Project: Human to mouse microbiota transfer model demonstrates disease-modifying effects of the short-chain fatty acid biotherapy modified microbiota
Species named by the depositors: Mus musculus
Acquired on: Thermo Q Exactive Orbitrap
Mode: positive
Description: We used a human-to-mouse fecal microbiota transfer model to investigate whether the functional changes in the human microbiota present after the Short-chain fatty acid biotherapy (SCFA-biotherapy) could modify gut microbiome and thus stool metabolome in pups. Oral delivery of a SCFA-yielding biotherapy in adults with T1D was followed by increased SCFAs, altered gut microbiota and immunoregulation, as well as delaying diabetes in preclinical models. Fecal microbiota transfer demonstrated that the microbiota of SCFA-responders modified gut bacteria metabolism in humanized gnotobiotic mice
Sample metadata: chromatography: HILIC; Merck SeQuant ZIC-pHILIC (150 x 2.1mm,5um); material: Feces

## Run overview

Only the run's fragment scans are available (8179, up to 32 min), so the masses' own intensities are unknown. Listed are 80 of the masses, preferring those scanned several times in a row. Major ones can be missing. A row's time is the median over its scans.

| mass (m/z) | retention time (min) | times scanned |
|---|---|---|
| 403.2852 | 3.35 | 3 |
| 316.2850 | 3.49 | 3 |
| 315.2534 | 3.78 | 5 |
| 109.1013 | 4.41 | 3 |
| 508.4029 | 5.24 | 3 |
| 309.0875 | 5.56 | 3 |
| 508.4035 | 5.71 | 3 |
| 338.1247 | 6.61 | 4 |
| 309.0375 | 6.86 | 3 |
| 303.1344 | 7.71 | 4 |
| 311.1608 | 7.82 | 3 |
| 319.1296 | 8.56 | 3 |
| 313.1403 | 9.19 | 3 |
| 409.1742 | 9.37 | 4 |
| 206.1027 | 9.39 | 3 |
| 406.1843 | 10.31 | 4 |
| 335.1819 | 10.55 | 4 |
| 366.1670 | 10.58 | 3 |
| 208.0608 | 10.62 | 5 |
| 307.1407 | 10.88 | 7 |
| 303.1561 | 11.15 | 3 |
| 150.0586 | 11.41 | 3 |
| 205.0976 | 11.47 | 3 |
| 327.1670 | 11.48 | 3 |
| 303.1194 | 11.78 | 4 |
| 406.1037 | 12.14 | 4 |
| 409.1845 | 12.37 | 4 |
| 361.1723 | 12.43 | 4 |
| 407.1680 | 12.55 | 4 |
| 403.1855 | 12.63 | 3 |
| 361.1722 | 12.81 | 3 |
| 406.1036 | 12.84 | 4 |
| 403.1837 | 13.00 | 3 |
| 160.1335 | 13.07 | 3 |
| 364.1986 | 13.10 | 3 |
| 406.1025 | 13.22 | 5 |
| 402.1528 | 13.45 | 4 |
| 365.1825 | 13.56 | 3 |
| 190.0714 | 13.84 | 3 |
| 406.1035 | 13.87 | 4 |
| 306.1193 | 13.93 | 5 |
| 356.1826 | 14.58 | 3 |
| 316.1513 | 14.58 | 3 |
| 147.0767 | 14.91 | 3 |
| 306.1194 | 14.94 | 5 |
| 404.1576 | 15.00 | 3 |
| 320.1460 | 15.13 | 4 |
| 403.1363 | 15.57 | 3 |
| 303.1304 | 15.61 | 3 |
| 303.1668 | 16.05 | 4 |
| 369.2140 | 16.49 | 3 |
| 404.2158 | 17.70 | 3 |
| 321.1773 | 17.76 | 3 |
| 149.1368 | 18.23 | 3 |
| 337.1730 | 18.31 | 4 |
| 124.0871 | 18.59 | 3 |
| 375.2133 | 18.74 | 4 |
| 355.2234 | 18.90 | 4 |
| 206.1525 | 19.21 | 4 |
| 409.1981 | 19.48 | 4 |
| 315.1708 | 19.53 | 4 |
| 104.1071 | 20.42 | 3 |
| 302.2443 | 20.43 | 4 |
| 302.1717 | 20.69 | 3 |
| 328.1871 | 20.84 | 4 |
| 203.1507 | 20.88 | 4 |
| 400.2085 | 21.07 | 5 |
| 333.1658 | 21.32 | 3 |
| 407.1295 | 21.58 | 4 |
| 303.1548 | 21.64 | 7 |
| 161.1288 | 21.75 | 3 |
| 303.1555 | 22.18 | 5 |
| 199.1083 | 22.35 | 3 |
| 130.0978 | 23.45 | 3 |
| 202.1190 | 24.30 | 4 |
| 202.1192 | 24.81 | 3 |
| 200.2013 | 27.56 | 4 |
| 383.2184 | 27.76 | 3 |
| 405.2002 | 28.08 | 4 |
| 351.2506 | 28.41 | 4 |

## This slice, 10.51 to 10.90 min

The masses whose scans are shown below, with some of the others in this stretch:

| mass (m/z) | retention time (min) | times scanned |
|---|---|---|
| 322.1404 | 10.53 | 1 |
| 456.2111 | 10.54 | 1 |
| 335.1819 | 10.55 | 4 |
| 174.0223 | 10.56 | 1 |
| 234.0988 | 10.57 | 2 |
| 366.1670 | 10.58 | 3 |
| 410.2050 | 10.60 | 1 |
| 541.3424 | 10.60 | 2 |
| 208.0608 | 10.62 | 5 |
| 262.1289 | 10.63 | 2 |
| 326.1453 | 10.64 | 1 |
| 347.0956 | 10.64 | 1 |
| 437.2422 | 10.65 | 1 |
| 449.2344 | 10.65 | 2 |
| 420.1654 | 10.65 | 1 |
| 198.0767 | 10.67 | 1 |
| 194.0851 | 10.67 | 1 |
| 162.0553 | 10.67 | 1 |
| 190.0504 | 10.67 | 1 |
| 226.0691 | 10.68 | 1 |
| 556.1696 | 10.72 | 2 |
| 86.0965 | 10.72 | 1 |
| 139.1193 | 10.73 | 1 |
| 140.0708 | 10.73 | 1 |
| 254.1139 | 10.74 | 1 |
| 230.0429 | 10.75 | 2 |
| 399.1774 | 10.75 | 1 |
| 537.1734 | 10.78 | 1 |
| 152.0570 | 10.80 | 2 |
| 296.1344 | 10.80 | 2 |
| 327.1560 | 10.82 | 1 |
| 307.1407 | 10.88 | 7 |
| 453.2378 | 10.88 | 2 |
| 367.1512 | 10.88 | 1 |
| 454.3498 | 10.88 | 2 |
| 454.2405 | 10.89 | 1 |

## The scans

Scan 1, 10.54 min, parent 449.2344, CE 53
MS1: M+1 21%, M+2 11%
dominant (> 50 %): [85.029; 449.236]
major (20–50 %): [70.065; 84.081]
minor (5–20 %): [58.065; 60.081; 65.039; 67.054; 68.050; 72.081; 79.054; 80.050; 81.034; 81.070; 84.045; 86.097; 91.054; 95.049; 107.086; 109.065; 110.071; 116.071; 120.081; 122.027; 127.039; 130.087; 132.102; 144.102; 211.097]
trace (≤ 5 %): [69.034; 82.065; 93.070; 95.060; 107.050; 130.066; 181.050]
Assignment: Fragments with one fitting formula: 144.102 C7H14NO2+, 132.102 C6H14NO2+, 130.087 C6H12NO2+, 127.039 C6H7O3+, 120.081 C8H10N+, 116.071 C5H10NO2+, 110.071 C5H8N3+, 109.065 C7H9O+, 107.086 C8H11+, 95.060 C5H7N2+, 95.049 C6H7O+, 91.054 C7H7+, 86.097 C5H12N+, 85.029 C4H5O2+, 84.081 C5H10N+, 84.045 C4H6NO+, 82.065 C5H8N+, 81.070 C6H9+, 81.034 C5H5O+, 80.050 C5H6N+, 79.054 C6H7+, 72.081 C4H10N+, 70.065 C4H8N+, 69.034 C4H5O+, 68.050 C4H6N+, 67.054 C5H7+, 65.039 C5H5+, 60.081 C3H10N+, 58.065 C3H8N+. Candidate ion formulas, none certain: C21H33N6O3S+ 0.12.

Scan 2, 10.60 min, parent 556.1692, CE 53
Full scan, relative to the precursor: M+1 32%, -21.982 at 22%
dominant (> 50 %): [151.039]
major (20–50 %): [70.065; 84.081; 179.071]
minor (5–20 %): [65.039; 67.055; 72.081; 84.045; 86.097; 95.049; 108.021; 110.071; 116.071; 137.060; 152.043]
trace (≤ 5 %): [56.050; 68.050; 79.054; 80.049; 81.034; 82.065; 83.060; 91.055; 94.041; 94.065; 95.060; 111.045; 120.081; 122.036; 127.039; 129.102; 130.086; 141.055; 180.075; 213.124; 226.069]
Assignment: Fragments with one fitting formula: 137.060 C8H9O2+, 116.071 C5H10NO2+, 110.071 C5H8N3+, 95.049 C6H7O+, 86.097 C5H12N+, 84.081 C5H10N+, 84.045 C4H6NO+, 72.081 C4H10N+, 70.065 C4H8N+, 67.055 C5H7+, 65.039 C5H5+. Candidate ion formulas, none certain: C28H27N3NaO8+ 0.08.

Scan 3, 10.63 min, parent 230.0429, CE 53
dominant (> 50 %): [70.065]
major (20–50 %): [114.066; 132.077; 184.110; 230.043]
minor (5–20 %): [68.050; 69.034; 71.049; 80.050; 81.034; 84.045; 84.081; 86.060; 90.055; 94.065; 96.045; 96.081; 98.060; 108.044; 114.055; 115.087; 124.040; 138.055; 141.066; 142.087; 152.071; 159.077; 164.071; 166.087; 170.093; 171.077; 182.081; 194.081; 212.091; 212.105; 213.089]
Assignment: Composition C10H9NNaO4+; not identified further. Another ion of the same compound would help confirm this. The spectrum may be mixed.

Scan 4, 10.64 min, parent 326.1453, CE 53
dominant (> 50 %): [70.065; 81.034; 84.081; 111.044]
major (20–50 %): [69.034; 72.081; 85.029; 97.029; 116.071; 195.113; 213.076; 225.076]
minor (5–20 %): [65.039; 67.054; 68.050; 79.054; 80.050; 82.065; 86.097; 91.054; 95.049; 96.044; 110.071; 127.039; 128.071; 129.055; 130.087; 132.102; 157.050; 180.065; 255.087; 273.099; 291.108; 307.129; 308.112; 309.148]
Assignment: Composition C12H24NO9+; not identified further. Another ion of the same compound would help confirm this.
Peaks:
- 291.108: C12H19O8+ (loss of H2O + NH3)
- 255.087: C12H15O6+
- 225.076: C11H13O5+
- 213.076: C10H13O5+
- 180.065: C9H10NO3+
- 157.050: C7H9O4+
- 132.102: C6H14NO2+
- 130.087: C6H12NO2+
- 129.055: C6H9O3+
- 128.071: C6H10NO2+
- 127.039: C6H7O3+
- 116.071: C5H10NO2+
- 111.044: C6H7O2+
- 97.029: C5H5O2+
- 96.044: C5H6NO+
- 95.049: C6H7O+
- 91.054: C7H7+
- 86.097: C5H12N+
- 85.029: C4H5O2+
- 84.081: C5H10N+
- 82.065: C5H8N+
- 81.034: C5H5O+
- 80.050: C5H6N+
- 79.054: C6H7+
- 72.081: C4H10N+
- 70.065: C4H8N+
- 69.034: C4H5O+
- 68.050: C4H6N+
- 67.054: C5H7+
- 65.039: C5H5+

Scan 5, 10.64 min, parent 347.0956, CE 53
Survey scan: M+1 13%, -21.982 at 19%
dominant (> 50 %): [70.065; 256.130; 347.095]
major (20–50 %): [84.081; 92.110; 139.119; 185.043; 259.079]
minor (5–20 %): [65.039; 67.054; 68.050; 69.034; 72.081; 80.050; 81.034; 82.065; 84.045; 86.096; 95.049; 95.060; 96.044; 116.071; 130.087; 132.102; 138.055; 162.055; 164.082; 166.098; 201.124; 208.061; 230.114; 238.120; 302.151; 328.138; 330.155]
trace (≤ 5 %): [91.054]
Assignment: Neutral losses: C6H10O5 to 185.043. Fragments with one fitting formula: 166.098 C8H12N3O+, 138.055 C7H8NO2+, 132.102 C6H14NO2+, 130.087 C6H12NO2+, 116.071 C5H10NO2+, 96.044 C5H6NO+, 95.060 C5H7N2+, 95.049 C6H7O+, 86.096 C5H12N+, 84.081 C5H10N+, 84.045 C4H6NO+, 82.065 C5H8N+, 81.034 C5H5O+, 80.050 C5H6N+, 72.081 C4H10N+, 70.065 C4H8N+, 69.034 C4H5O+, 68.050 C4H6N+, 67.054 C5H7+, 65.039 C5H5+.

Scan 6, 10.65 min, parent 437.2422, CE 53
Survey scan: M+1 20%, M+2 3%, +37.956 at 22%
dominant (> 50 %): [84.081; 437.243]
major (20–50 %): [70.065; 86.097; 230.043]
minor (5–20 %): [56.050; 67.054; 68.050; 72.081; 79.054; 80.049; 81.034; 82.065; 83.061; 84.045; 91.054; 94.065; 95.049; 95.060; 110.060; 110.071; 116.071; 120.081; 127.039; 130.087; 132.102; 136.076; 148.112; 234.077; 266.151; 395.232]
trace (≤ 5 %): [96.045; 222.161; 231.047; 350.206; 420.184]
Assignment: Fragments with one fitting formula: 148.112 C10H14N+, 136.076 C8H10NO+, 132.102 C6H14NO2+, 130.087 C6H12NO2+, 127.039 C6H7O3+, 120.081 C8H10N+, 116.071 C5H10NO2+, 110.071 C5H8N3+, 110.060 C6H8NO+, 96.045 C5H6NO+, 95.060 C5H7N2+, 95.049 C6H7O+, 94.065 C6H8N+, 91.054 C7H7+, 86.097 C5H12N+, 84.081 C5H10N+, 84.045 C4H6NO+, 83.061 C4H7N2+, 82.065 C5H8N+, 81.034 C5H5O+, 80.049 C5H6N+, 79.054 C6H7+, 72.081 C4H10N+, 70.065 C4H8N+, 68.050 C4H6N+, 67.054 C5H7+, 56.050 C3H6N+. Candidate ion formulas, none certain: C24H34N2NaO4+ 0.14.

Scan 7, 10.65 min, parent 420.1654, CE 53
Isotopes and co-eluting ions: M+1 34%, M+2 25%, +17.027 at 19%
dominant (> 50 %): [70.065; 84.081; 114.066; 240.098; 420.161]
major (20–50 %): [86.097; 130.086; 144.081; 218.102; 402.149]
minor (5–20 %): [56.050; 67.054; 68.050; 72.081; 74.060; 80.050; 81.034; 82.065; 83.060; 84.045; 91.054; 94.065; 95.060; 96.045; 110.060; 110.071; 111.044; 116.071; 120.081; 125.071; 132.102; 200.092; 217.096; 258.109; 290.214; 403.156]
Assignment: Fragments with one fitting formula: 144.081 C10H10N+, 132.102 C6H14NO2+, 130.086 C6H12NO2+, 125.071 C6H9N2O+, 120.081 C8H10N+, 116.071 C5H10NO2+, 114.066 C4H8N3O+, 111.044 C6H7O2+, 110.071 C5H8N3+, 110.060 C6H8NO+, 96.045 C5H6NO+, 95.060 C5H7N2+, 94.065 C6H8N+, 91.054 C7H7+, 86.097 C5H12N+, 84.081 C5H10N+, 84.045 C4H6NO+, 83.060 C4H7N2+, 82.065 C5H8N+, 81.034 C5H5O+, 80.050 C5H6N+, 74.060 C3H8NO+, 72.081 C4H10N+, 70.065 C4H8N+, 68.050 C4H6N+, 67.054 C5H7+, 56.050 C3H6N+. Candidate ion formulas, none certain: C16H27ClN5O6+ 0.10.

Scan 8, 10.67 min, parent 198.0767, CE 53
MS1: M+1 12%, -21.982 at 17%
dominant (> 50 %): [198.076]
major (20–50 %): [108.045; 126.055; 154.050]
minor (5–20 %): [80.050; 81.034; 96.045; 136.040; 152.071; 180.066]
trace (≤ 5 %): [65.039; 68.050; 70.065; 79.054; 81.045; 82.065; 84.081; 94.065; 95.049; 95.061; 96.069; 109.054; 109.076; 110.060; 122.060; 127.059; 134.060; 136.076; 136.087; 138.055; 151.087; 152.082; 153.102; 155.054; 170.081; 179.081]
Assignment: Composition C9H12NO4+; not identified further.
Peaks:
- 198.076: C9H12NO4+ (precursor)
- 180.066: C9H10NO3+ (loss of H2O)
- 170.081: C8H12NO3+ (loss of CO)
- 154.050: C7H8NO3+ (loss of C2H4O)
- 152.071: C8H10NO2+ (loss of CH2O2)
- 138.055: C7H8NO2+ (loss of C2H4O2)
- 136.076: C8H10NO+ (loss of CH2O3)
- 136.040: C7H6NO2+ (loss of C2H6O2)
- 134.060: C8H8NO+ (loss of CH2O2 + H2O)
- 126.055: C6H8NO2+ (loss of C3H4O2)
- 122.060: C7H8NO+ (loss of C2H4O3)
- 110.060: C6H8NO+ (loss of C3H4O3)
- 108.045: C6H6NO+ (loss of C3H6O3)
- 96.045: C5H6NO+
- 95.049: C6H7O+
- 94.065: C6H8N+
- 84.081: C5H10N+
- 82.065: C5H8N+
- 81.034: C5H5O+
- 80.050: C5H6N+
- 79.054: C6H7+
- 70.065: C4H8N+
- 68.050: C4H6N+
- 65.039: C5H5+

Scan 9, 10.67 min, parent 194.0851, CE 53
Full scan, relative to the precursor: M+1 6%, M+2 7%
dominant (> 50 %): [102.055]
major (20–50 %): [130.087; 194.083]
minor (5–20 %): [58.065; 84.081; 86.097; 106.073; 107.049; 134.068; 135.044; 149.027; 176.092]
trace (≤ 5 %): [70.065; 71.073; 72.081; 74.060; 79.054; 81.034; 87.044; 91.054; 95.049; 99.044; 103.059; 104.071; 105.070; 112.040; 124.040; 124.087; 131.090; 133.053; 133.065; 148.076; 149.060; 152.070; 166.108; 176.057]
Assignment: Ion C7H16NO3S+, likely [M+H]+ of C7H15NO3S; structure open. Class: Carboxylic acids and derivatives.
Candidates for C7H15NO3S [M+H]+, with the chance of each:
- CCNC(CCS(C)=O)C(=O)O (in silico): 0.19
- not listed: 0.81
Peaks:
- 194.083: C7H16NO3S+ (precursor)
- 149.027: C5H9O3S+ (loss of C2H7N)
- 130.087: C6H12NO2+ (loss of CH4OS)
- 107.049: C7H7O+
- 102.055: C4H8NO2+ (loss of C3H8OS)
- 86.097: C5H12N+
- 84.081: C5H10N+
- 58.065: C3H8N+

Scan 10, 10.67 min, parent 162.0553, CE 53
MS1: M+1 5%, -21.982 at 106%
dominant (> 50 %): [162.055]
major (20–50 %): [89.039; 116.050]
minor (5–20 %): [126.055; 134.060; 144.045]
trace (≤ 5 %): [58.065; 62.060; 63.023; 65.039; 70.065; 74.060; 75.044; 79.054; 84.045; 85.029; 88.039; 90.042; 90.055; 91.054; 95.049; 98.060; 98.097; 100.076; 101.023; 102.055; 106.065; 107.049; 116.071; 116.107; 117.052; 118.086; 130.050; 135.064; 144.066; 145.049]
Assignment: Composition C9H8NO2+; not identified further. May be an in-source fragment.
Peaks:
- 162.055: C9H8NO2+ (precursor)
- 144.045: C9H6NO+ (loss of H2O)
- 134.060: C8H8NO+ (loss of CO)
- 116.050: C8H6N+ (loss of CH2O2)
- 107.049: C7H7O+ (loss of C2HNO)
- 106.065: C7H8N+ (loss of C2O2)
- 95.049: C6H7O+ (loss of C3HNO)
- 91.054: C7H7+ (loss of C2HNO2)
- 89.039: C7H5+ (loss of C2H3NO2)
- 79.054: C6H7+ (loss of C3HNO2)
- 65.039: C5H5+ (loss of C4H3NO2)
- 63.023: C5H3+ (loss of C4H5NO2)

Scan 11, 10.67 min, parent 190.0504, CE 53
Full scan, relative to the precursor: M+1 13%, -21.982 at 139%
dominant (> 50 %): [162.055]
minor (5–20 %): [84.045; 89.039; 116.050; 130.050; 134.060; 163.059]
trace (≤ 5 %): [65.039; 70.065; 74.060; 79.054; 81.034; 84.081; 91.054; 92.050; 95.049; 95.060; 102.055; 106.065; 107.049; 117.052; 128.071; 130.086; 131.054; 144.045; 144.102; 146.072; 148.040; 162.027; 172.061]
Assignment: [M+H]+ of C10H7NO3; best candidate, uncertain: Kynurenic acid, O=C(O)c1cc(=O)c2ccccc2[nH]1.
Candidates for C10H7NO3 [M+H]+, with the chance of each:
- Kynurenic acid, O=C(O)c1cc(=O)c2ccccc2[nH]1: 0.60
- 8-hydroxy-2-quinolinecarboxylic acid, O=C(O)c1ccc2cccc(O)c2n1: 0.05
- not listed: 0.35
Peaks:
- 162.055: C9H8NO2+ (loss of CO)
- 144.045: C9H6NO+ (loss of CH2O2)
- 134.060: C8H8NO+ (loss of C2O2)
- 116.050: C8H6N+ (loss of C2H2O3)
- 92.050: C6H6N+ (loss of C4H2O3)
- 89.039: C7H5+
- 65.039: C5H5+

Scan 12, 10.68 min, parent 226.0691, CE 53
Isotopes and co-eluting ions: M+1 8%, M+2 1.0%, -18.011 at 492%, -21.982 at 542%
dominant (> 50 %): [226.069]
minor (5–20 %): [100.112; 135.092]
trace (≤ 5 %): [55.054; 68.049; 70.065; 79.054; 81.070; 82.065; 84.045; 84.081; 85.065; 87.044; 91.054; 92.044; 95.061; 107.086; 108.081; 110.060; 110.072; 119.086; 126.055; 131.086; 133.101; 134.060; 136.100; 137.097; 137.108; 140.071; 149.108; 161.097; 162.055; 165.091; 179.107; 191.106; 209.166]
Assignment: Composition C8H13NNaO5+; not identified further. Another ion of the same compound would help confirm this.

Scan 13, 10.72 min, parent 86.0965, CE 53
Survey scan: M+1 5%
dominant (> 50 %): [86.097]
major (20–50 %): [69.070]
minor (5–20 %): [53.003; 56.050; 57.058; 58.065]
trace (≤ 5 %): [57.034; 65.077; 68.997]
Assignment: Composition C5H12N+; not identified further. May be an in-source fragment.
Peaks:
- 86.097: C5H12N+ (precursor)
- 69.070: C5H9+ (loss of NH3)
- 58.065: C3H8N+ (loss of C2H4)
- 56.050: C3H6N+ (loss of C2H6)

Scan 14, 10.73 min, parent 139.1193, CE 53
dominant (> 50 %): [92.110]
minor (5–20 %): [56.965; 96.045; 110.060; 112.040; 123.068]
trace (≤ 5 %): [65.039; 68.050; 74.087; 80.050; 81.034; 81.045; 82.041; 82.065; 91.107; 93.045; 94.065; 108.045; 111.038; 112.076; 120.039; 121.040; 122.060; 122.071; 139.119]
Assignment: Not annotated.

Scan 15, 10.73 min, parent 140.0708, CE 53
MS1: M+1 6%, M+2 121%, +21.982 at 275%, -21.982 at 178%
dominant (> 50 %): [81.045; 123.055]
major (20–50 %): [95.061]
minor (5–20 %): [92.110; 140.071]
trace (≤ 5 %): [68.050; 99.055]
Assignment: Ion formula probably C7H10NO2+. May be an in-source fragment. Much of the strong signal is not assigned to this ion.

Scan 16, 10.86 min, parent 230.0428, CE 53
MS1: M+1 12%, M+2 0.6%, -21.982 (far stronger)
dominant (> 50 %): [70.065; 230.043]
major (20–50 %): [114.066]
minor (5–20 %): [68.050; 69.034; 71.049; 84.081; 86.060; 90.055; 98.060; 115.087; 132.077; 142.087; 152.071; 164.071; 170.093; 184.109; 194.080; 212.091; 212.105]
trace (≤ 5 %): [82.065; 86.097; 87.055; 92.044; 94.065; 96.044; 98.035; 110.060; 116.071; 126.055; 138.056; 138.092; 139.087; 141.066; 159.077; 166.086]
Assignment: Composition C10H9NNaO4+; not identified further. Another ion of the same compound would help confirm this.

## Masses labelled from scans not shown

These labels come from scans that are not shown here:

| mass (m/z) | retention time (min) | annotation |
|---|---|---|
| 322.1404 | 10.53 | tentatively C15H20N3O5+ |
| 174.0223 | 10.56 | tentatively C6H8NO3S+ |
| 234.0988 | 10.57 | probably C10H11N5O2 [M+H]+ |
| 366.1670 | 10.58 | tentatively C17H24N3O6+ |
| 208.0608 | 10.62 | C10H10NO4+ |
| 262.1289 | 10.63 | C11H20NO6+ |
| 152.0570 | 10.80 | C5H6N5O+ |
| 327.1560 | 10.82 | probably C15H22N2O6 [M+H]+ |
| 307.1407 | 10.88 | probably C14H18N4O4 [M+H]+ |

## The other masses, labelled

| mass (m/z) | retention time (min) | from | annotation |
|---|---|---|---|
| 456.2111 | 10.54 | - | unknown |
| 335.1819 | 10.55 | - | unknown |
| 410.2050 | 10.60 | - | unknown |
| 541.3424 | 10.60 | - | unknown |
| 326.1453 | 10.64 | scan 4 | probably C12H24NO9+ |
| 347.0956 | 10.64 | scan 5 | unknown |
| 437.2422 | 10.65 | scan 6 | unknown |
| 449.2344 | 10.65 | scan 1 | unknown |
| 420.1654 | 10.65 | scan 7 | unknown |
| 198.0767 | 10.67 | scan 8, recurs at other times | C9H12NO4+ (perhaps background, or a peak's tail) |
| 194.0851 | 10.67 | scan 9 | probably C7H15NO3S [M+H]+ |
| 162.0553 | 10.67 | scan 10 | C9H8NO2+ |
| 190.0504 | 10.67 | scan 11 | tentatively Kynurenic acid, C10H7NO3 [M+H]+ |
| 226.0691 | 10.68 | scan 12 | probably C8H13NNaO5+ |
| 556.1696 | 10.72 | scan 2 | unknown |
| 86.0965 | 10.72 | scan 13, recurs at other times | C5H12N+ (perhaps background, or a peak's tail) |
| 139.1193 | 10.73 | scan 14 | unknown |
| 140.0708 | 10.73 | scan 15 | tentatively C7H10NO2+ (the spectrum may be mixed) |
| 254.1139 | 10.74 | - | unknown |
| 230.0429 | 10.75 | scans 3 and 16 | probably C10H9NNaO4+ (the spectrum may be mixed) |
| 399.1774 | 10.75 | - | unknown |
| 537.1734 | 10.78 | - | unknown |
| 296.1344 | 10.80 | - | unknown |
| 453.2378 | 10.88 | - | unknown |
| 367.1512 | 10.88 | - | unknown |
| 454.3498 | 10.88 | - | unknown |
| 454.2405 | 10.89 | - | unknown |